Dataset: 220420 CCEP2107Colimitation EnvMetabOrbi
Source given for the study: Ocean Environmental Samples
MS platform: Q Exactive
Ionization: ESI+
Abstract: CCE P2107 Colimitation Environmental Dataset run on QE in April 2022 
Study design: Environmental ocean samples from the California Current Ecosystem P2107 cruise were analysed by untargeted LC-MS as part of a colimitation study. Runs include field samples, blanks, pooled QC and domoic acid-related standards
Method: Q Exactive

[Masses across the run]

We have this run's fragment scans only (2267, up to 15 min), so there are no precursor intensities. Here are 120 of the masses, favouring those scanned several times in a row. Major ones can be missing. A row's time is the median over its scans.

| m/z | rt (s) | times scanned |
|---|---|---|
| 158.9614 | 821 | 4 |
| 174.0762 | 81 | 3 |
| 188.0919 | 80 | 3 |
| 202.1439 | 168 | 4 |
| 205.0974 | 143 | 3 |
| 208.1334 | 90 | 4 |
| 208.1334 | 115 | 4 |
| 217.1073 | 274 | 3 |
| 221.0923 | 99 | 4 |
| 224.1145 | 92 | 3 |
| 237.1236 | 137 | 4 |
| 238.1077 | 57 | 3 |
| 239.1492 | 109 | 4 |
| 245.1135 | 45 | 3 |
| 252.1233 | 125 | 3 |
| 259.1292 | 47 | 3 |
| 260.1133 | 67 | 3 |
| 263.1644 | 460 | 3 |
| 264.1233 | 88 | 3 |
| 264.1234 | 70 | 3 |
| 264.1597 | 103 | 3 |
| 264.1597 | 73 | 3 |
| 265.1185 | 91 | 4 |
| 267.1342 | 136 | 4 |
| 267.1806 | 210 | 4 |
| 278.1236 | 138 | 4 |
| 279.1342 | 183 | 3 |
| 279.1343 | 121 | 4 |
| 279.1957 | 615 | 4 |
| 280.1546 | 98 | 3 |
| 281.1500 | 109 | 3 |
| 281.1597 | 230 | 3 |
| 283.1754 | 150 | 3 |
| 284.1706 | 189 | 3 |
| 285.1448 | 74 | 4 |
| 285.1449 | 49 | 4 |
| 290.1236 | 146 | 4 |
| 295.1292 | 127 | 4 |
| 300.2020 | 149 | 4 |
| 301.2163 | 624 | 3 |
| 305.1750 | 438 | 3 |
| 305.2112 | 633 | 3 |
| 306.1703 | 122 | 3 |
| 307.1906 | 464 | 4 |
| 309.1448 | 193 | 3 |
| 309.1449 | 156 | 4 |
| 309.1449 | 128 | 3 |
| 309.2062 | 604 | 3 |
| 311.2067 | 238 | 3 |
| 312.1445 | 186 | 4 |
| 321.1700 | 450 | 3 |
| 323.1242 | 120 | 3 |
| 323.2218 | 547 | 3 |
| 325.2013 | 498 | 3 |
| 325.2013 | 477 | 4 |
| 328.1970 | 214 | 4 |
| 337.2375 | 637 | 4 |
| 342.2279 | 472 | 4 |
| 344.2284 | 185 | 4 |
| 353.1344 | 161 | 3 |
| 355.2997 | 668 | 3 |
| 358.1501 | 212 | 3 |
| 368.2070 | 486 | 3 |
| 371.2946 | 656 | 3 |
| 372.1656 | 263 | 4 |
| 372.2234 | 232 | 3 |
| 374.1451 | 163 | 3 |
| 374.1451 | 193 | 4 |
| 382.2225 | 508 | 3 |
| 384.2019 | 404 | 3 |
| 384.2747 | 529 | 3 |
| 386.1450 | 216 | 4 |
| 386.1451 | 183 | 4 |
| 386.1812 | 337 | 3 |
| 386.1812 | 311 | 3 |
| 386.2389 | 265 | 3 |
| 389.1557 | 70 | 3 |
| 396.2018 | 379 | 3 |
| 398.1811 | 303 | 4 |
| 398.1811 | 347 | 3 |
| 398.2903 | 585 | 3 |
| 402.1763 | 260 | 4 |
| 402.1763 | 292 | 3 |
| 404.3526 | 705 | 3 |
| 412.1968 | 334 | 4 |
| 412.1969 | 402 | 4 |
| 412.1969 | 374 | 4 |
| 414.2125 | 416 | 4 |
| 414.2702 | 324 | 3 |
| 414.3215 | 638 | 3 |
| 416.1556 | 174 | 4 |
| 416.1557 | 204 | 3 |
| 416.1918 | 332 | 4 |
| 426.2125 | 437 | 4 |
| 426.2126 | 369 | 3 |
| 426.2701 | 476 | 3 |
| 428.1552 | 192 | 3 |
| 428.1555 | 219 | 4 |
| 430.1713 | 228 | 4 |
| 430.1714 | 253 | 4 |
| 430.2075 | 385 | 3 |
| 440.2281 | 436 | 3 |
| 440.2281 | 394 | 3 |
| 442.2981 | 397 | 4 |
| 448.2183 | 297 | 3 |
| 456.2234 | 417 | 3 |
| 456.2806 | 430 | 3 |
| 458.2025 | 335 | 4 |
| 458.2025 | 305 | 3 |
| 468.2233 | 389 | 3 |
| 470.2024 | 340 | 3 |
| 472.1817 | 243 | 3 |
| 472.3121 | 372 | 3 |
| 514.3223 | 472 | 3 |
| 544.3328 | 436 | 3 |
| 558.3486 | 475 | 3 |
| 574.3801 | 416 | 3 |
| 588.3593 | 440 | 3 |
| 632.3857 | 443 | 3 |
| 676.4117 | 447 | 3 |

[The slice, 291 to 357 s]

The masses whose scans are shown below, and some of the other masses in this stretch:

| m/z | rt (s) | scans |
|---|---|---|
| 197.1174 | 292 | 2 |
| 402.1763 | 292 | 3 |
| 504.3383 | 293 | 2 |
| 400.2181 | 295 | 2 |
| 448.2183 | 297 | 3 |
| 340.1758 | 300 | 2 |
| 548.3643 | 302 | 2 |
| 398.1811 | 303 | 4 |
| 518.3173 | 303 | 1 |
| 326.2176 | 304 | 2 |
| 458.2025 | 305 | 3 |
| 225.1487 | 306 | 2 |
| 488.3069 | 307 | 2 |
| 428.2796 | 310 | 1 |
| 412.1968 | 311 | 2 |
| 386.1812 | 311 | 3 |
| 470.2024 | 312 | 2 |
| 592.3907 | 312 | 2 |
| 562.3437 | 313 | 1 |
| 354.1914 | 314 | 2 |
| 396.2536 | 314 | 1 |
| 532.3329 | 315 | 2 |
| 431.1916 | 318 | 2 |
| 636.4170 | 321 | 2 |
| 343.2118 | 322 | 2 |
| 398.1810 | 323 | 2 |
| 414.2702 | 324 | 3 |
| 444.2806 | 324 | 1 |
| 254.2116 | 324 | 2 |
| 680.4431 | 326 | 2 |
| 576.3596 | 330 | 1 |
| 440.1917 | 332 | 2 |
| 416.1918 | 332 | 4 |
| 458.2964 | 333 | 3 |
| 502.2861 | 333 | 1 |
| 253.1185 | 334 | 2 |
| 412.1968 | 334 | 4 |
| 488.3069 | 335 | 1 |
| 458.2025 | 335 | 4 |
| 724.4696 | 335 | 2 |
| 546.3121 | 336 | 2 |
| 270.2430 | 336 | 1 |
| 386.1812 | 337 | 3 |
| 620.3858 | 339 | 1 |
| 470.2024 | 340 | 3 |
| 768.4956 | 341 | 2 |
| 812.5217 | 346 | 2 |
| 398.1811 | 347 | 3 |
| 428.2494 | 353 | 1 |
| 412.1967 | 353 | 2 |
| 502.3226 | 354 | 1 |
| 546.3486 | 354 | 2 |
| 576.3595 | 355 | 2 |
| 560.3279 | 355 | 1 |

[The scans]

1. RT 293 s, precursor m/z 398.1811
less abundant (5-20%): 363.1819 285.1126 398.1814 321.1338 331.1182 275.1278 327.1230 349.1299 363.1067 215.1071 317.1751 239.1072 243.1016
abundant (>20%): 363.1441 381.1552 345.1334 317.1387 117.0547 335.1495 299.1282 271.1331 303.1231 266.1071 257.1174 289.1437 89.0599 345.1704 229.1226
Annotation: Ion formula C19H28NO8+; adduct and structure open.
Annotated peaks: 398.1814 = C19H28NO8+ (precursor); 381.1552 = C19H25O8+; 363.1441 = C19H23O7+; 345.1334 = C19H21O6+; 335.1495 = C18H23O6+; 331.1182 = C18H19O6+; 327.1230 = C19H19O5+; 321.1338 = C17H21O6+; 317.1387 = C18H21O5+; 303.1231 = C17H19O5+; 299.1282 = C18H19O4+; 289.1437 = C17H21O4+; 285.1126 = C17H17O4+; 275.1278 = C16H19O4+; 271.1331 = C17H19O3+; 257.1174 = C16H17O3+; 239.1072 = C16H15O2+; 229.1226 = C15H17O2+; 215.1071 = C14H15O2+; 117.0547 = C5H9O3+; 89.0599 = C4H9O2+

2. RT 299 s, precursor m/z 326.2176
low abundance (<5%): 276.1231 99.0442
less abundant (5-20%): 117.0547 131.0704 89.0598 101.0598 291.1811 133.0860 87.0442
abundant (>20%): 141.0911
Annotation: Ion C14H32NO7+, likely [M+NH4]+ of C14H28O7; structure open.
Possible structures for C14H28O7 [M+NH4]+ (probability): 6% CC(O)CCCC(=O)OCCOCCOCCOCCO (in silico); 5% O=C(CCCCCO)OCCOCCOCCOCCO; 3% CCCC(O)CC(=O)OCCOCCOCCOCCO (in silico); 86% none of these
Annotated peaks: 291.1811 = C14H27O6+; 141.0911 = C8H13O2+; 133.0860 = C6H13O3+; 131.0704 = C6H11O3+; 117.0547 = C5H9O3+; 101.0598 = C5H9O2+; 99.0442 = C5H7O2+; 89.0598 = C4H9O2+; 87.0442 = C4H7O2+

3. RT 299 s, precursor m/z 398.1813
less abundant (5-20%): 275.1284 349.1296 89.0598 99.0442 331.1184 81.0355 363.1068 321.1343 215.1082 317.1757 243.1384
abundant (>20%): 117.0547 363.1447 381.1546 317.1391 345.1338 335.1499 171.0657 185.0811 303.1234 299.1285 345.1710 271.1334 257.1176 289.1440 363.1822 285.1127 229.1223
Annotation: Ion C19H28NO8+, likely [M+NH4]+ of C19H24O8; structure open.
Annotated peaks: 381.1546 = C19H25O8+; 363.1447 = C19H23O7+; 349.1296 = C18H21O7+; 345.1338 = C19H21O6+; 335.1499 = C18H23O6+; 331.1184 = C18H19O6+; 321.1343 = C17H21O6+; 317.1391 = C18H21O5+; 303.1234 = C17H19O5+; 299.1285 = C18H19O4+; 289.1440 = C17H21O4+; 285.1127 = C17H17O4+; 275.1284 = C16H19O4+; 271.1334 = C17H19O3+; 257.1176 = C16H17O3+; 243.1384 = C16H19O2+; 229.1223 = C15H17O2+; 185.0811 = C9H13O4+; 171.0657 = C8H11O4+; 117.0547 = C5H9O3+; 99.0442 = C5H7O2+; 89.0598 = C4H9O2+

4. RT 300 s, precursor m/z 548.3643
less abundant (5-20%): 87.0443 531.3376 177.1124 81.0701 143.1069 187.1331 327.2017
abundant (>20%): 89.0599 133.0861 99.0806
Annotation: Ion C24H54NO12+, likely [M+NH4]+ of C24H50O12; structure open. Class: Organooxygen compounds.
Annotated peaks: 531.3376 = C24H51O12+; 327.2017 = C14H31O8+; 187.1331 = C10H19O3+; 177.1124 = C8H17O4+; 143.1069 = C8H15O2+; 133.0861 = C6H13O3+; 99.0806 = C6H11O+; 89.0599 = C4H9O2+; 87.0443 = C4H7O2+; 81.0701 = C6H9+

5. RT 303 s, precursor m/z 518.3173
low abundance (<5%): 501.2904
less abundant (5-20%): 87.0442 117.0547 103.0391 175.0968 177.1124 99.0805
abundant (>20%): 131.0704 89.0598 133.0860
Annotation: Ion C22H48NO12+, likely [M+NH4]+ of C22H44O12; structure open.
Possible structures for C22H44O12 [M+NH4]+ (probability): 16% CCOC(=O)COCCOCCOCCOCCOCCOCCOCCOCCOCCO (in silico); 4% COC(=O)CCOCCOCCOCCOCCOCCOCCOCCOCCOCCO; 80% none of these
Annotated peaks: 501.2904 = C22H45O12+; 177.1124 = C8H17O4+; 175.0968 = C8H15O4+; 133.0860 = C6H13O3+; 131.0704 = C6H11O3+; 117.0547 = C5H9O3+; 103.0391 = C4H7O3+; 99.0805 = C6H11O+; 89.0598 = C4H9O2+; 87.0442 = C4H7O2+

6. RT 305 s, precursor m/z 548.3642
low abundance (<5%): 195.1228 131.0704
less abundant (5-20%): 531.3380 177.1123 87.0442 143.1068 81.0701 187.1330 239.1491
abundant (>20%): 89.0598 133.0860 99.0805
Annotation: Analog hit: undecaethylene glycol | OCCOCCOCCOCCOCCOCCOCCOCCOCCOCCOCCO | [M+NH4]+ | delta +28.0313 | +C2H4. Ion C24H54NO12+, neutral C24H50O12. The link is tentative.
Annotated peaks: 531.3380 = C24H51O12+; 177.1123 = C8H17O4+; 133.0860 = C6H13O3+; 131.0704 = C6H11O3+; 89.0598 = C4H9O2+; 87.0442 = C4H7O2+

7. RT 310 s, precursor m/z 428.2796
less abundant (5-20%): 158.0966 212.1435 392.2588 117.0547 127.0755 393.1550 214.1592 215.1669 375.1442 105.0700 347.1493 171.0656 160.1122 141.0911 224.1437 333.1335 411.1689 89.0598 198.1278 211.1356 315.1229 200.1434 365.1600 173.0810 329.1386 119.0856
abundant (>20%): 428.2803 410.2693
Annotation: Best ion formula, uncertain: C26H38NO4+.
Annotated peaks: 428.2803 = C26H38NO4+ (precursor); 410.2693 = C26H36NO3+; 392.2588 = C26H34NO2+; 224.1437 = C16H18N+; 215.1669 = C15H21N+•; 214.1592 = C15H20N+; 212.1435 = C15H18N+; 211.1356 = C15H17N+•; 200.1434 = C14H18N+; 198.1278 = C14H16N+; 173.0810 = C8H13O4+; 171.0656 = C8H11O4+; 160.1122 = C11H14N+; 158.0966 = C11H12N+; 141.0911 = C8H13O2+; 127.0755 = C7H11O2+; 119.0856 = C9H11+; 117.0547 = C5H9O3+; 105.0700 = C8H9+

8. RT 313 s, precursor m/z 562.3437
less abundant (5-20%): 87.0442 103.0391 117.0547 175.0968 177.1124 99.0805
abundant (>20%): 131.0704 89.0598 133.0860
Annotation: Ion C24H52NO13+, likely [M+NH4]+ of C24H48O13; structure open. Class: Carboxylic acids and derivatives.
Possible structures for C24H48O13 [M+NH4]+ (probability): 19% CCOC(=O)COCCOCCOCCOCCOCCOCCOCCOCCOCCOCCO (in silico); 81% none of these
Annotated peaks: 177.1124 = C8H17O4+; 175.0968 = C8H15O4+; 133.0860 = C6H13O3+; 131.0704 = C6H11O3+; 117.0547 = C5H9O3+; 103.0391 = C4H7O3+; 99.0805 = C6H11O+; 89.0598 = C4H9O2+; 87.0442 = C4H7O2+

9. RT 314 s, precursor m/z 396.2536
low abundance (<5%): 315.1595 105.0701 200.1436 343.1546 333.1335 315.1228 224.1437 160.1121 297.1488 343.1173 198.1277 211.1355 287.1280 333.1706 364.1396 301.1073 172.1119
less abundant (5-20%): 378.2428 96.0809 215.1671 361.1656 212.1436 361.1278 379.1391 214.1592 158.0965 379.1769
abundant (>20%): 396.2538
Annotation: Ion formula C25H34NO3+; adduct and structure open.
Annotated peaks: 396.2538 = C25H34NO3+ (precursor); 378.2428 = C25H32NO2+; 297.1488 = C19H21O3+; 224.1437 = C16H18N+; 215.1671 = C15H21N+•; 214.1592 = C15H20N+; 212.1436 = C15H18N+; 211.1355 = C15H17N+•; 200.1436 = C14H18N+; 198.1277 = C14H16N+; 172.1119 = C12H14N+; 160.1121 = C11H14N+; 158.0965 = C11H12N+; 105.0701 = C8H9+; 96.0809 = C6H10N+

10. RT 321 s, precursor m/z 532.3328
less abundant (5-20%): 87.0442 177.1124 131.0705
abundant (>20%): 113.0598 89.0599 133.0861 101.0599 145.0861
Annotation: Ion C23H50NO12+, likely [M+NH4]+ of C23H46O12; structure open.
Possible structures for C23H46O12 [M+NH4]+ (probability): 4% COC(=O)CCCOCCOCCOCCOCCOCCOCCOCCOCCOCCO (in silico); 4% CCOC(=O)CCOCCOCCOCCOCCOCCOCCOCCOCCOCCO; 3% OCCOCCOCCOCCOCCOCCOCCOCCOCCOCCOCC1CO1; 89% none of these
Annotated peaks: 177.1124 = C8H17O4+; 145.0861 = C7H13O3+; 133.0861 = C6H13O3+; 131.0705 = C6H11O3+; 113.0598 = C6H9O2+; 101.0599 = C5H9O2+; 89.0599 = C4H9O2+; 87.0442 = C4H7O2+

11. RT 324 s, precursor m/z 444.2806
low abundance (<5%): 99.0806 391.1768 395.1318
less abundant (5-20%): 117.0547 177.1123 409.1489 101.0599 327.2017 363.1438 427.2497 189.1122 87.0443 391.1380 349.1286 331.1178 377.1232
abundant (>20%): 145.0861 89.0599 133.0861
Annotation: Ion C19H42NO10+, likely [M+NH4]+ of C19H38O10; structure open.
Possible structures for C19H38O10 [M+NH4]+ (probability): 23% CCOC(=O)CCOCCOCCOCCOCCOCCOCCOCCO; 6% OCCOCCOCCOCCOCCOCCOCCOCC1COCCO1 (in silico); 71% none of these
Annotated peaks: 327.2017 = C14H31O8+; 189.1122 = C9H17O4+; 177.1123 = C8H17O4+; 145.0861 = C7H13O3+; 133.0861 = C6H13O3+; 117.0547 = C5H9O3+; 101.0599 = C5H9O2+; 99.0806 = C6H11O+; 89.0599 = C4H9O2+; 87.0443 = C4H7O2+

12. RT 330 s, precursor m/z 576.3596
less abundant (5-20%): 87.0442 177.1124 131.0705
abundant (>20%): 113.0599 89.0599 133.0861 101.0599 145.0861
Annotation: Ion C25H54NO13+, likely [M+NH4]+ of C25H50O13; structure open.
Possible structures for C25H50O13 [M+NH4]+ (probability): 7% COC(=O)CCCOCCOCCOCCOCCOCCOCCOCCOCCOCCOCCO (in silico); 5% CCOC(=O)CCOCCOCCOCCOCCOCCOCCOCCOCCOCCOCCO; 3% COCCOCCOCCOCCOCCOCCOCCOCCOCCOCCOCCC(=O)OC; 85% none of these
Annotated peaks: 177.1124 = C8H17O4+; 145.0861 = C7H13O3+; 133.0861 = C6H13O3+; 131.0705 = C6H11O3+; 113.0599 = C6H9O2+; 101.0599 = C5H9O2+; 89.0599 = C4H9O2+; 87.0442 = C4H7O2+

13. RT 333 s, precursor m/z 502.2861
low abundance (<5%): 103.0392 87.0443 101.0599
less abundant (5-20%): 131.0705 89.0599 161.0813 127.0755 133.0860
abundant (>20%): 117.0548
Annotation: Ion C21H44NO12+, likely [M+NH4]+ of C21H40O12; structure open.
Possible structures for C21H40O12 [M+NH4]+ (probability): 41% COC(=O)CCOCCOCCOCCOCCOCCOCCOCCOCC(=O)OC; 9% CC(=O)OCCOCCOCCOCCOCCOCCOCCOCCOCCC(=O)O; 6% COC(=O)COCCOCCOCCOCCOCCOCCOCCOCCOC(C)=O; 44% none of these
Annotated peaks: 161.0813 = C7H13O4+; 133.0860 = C6H13O3+; 131.0705 = C6H11O3+; 127.0755 = C7H11O2+; 117.0548 = C5H9O3+; 103.0392 = C4H7O3+; 101.0599 = C5H9O2+; 89.0599 = C4H9O2+; 87.0443 = C4H7O2+

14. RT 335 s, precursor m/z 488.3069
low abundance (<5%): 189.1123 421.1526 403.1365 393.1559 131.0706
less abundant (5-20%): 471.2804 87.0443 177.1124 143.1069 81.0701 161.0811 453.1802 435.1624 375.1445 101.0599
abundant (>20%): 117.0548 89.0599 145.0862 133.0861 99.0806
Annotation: Ion C21H46NO11+, likely [M+NH4]+ of C21H42O11; structure open. This scan alone may not settle the call.
Annotated peaks: 471.2804 = C21H43O11+; 189.1123 = C9H17O4+; 177.1124 = C8H17O4+; 161.0811 = C7H13O4+; 145.0862 = C7H13O3+; 143.1069 = C8H15O2+; 133.0861 = C6H13O3+; 131.0706 = C6H11O3+; 117.0548 = C5H9O3+; 101.0599 = C5H9O2+; 99.0806 = C6H11O+; 89.0599 = C4H9O2+; 87.0443 = C4H7O2+; 81.0701 = C6H9+

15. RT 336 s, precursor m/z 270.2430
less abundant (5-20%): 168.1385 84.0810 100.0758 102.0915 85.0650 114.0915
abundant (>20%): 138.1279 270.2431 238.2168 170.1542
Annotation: Ion C16H32NO2+, likely [M+H]+ of C16H31NO2; structure open.
Annotated peaks: 270.2431 = C16H32NO2+ (precursor); 238.2168 = C15H28NO+; 170.1542 = C10H20NO+; 168.1385 = C10H18NO+; 138.1279 = C9H16N+; 114.0915 = C6H12NO+; 102.0915 = C5H12NO+; 100.0758 = C5H10NO+; 85.0650 = C5H9O+; 84.0810 = C5H10N+

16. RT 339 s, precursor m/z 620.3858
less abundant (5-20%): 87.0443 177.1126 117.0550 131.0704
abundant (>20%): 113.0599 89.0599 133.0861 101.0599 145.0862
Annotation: Ion C27H58NO14+, likely [M+NH4]+ of C27H54O14; structure open.
Possible structures for C27H54O14 [M+NH4]+ (probability): 16% CCOC(=O)CCOCCOCCOCCOCCOCCOCCOCCOCCOCCOCCOCCO; 4% OCCOCCOCCOCCOCCOCCOCCOCCOCCOCCOCCOCCOCC1CO1; 80% none of these
Annotated peaks: 177.1126 = C8H17O4+; 145.0862 = C7H13O3+; 133.0861 = C6H13O3+; 131.0704 = C6H11O3+; 117.0550 = C5H9O3+; 113.0599 = C6H9O2+; 101.0599 = C5H9O2+; 89.0599 = C4H9O2+; 87.0443 = C4H7O2+

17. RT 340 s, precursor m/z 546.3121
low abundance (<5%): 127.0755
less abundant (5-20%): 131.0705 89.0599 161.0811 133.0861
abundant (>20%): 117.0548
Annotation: Ion C23H48NO13+, likely [M+NH4]+ of C23H44O13; structure open. Class: Carboxylic acids and derivatives.
Possible structures for C23H44O13 [M+NH4]+ (probability): 18% COC(=O)CCOCCOCCOCCOCCOCCOCCOCCOCCOCCC(=O)O; 6% COC(=O)CCOCCOCCOCCOCCOCCOCCOCCOCCOCC(=O)OC; 76% none of these
Annotated peaks: 161.0811 = C7H13O4+; 133.0861 = C6H13O3+; 131.0705 = C6H11O3+; 127.0755 = C7H11O2+; 117.0548 = C5H9O3+; 89.0599 = C4H9O2+

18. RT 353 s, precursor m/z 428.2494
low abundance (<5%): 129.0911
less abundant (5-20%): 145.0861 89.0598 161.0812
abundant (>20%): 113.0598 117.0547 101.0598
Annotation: Ion C18H38NO10+, likely [M+NH4]+ of C18H34O10; structure open.
Annotated peaks: 161.0812 = C7H13O4+; 145.0861 = C7H13O3+; 129.0911 = C7H13O2+; 117.0547 = C5H9O3+; 113.0598 = C6H9O2+; 101.0598 = C5H9O2+; 89.0598 = C4H9O2+

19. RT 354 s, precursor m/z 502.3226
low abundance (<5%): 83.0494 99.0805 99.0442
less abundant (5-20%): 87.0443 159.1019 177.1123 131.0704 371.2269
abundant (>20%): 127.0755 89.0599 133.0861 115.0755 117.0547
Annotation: Ion C22H48NO11+, likely [M+NH4]+ of C22H44O11; structure open.
Annotated peaks: 371.2269 = C16H35O9+; 177.1123 = C8H17O4+; 159.1019 = C8H15O3+; 133.0861 = C6H13O3+; 131.0704 = C6H11O3+; 127.0755 = C7H11O2+; 117.0547 = C5H9O3+; 115.0755 = C6H11O2+; 99.0805 = C6H11O+; 99.0442 = C5H7O2+; 89.0599 = C4H9O2+; 87.0443 = C4H7O2+; 83.0494 = C5H7O+

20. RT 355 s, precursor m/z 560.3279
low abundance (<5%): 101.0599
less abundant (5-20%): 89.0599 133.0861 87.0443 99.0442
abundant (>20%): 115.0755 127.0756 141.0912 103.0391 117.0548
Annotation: Ion C24H50NO13+, likely [M+NH4]+ of C24H46O13; structure open.
Annotated peaks: 141.0912 = C8H13O2+; 133.0861 = C6H13O3+; 127.0756 = C7H11O2+; 117.0548 = C5H9O3+; 115.0755 = C6H11O2+; 103.0391 = C4H7O3+; 101.0599 = C5H9O2+; 99.0442 = C5H7O2+; 89.0599 = C4H9O2+; 87.0443 = C4H7O2+

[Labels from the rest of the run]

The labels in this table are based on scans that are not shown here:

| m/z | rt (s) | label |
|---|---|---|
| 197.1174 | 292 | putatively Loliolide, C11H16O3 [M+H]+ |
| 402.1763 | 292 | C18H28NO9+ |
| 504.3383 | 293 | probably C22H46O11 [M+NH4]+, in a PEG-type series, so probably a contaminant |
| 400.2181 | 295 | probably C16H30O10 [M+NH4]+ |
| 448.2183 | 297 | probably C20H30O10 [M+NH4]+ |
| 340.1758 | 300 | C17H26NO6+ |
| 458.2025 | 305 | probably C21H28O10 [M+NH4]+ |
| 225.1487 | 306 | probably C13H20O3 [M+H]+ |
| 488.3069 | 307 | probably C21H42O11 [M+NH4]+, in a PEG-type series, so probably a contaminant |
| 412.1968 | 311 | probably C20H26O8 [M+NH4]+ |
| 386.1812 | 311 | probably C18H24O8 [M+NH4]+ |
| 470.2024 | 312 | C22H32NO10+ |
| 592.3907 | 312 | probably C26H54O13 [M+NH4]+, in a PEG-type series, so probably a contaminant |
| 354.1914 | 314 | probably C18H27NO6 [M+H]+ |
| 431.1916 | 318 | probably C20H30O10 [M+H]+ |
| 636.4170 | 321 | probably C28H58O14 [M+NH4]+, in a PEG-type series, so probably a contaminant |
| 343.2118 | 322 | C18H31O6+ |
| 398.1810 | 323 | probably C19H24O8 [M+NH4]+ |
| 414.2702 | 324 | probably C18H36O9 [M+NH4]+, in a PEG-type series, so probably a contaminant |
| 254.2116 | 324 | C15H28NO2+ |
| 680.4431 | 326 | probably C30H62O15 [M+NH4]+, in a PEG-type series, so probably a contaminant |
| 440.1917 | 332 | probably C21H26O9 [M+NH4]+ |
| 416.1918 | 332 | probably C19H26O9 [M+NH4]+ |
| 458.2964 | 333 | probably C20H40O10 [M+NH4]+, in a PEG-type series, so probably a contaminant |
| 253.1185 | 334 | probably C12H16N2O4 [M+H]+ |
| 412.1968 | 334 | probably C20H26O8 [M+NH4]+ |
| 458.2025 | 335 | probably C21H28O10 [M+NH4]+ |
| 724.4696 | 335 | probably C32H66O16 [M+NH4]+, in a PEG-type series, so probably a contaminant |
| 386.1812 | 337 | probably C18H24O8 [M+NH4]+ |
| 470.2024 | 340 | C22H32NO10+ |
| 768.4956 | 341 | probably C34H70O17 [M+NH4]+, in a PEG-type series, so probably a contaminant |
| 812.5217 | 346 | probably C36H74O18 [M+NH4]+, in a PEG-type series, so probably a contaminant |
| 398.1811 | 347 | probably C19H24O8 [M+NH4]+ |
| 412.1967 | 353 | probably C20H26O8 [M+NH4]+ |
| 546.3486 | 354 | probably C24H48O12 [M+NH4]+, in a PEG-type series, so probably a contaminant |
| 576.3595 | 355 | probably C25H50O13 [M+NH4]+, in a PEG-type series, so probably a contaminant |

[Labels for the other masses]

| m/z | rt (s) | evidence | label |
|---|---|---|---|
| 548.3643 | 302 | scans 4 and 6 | probably C24H50O12 [M+NH4]+, in a PEG-type series, so probably a contaminant |
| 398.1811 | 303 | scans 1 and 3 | probably C19H24O8 [M+NH4]+ |
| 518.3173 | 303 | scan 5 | probably C22H44O12 [M+NH4]+, in a PEG-type series, so probably a contaminant |
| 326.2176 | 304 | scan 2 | probably C14H28O7 [M+NH4]+, in a PEG-type series, so probably a contaminant |
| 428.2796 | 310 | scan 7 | tentatively C26H38NO4+ |
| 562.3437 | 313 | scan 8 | probably C24H48O13 [M+NH4]+, in a PEG-type series, so probably a contaminant |
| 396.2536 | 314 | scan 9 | C25H34NO3+ |
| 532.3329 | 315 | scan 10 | probably C23H46O12 [M+NH4]+, in a PEG-type series, so probably a contaminant |
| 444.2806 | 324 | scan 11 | probably C19H38O10 [M+NH4]+, in a PEG-type series, so probably a contaminant |
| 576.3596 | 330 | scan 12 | probably C25H50O13 [M+NH4]+, in a PEG-type series, so probably a contaminant |
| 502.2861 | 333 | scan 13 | probably C21H40O12 [M+NH4]+ |
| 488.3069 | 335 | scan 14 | probably C21H42O11 [M+NH4]+, in a PEG-type series, so probably a contaminant |
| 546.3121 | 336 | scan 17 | probably C23H44O13 [M+NH4]+ |
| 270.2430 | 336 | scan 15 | probably C16H31NO2 [M+H]+ |
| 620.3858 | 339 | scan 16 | probably C27H54O14 [M+NH4]+, in a PEG-type series, so probably a contaminant |
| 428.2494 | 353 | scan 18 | probably C18H34O10 [M+NH4]+, in a PEG-type series, so probably a contaminant |
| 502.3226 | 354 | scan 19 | probably C22H44O11 [M+NH4]+, in a PEG-type series, so probably a contaminant |
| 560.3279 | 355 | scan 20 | probably C24H46O13 [M+NH4]+, in a PEG-type series, so probably a contaminant |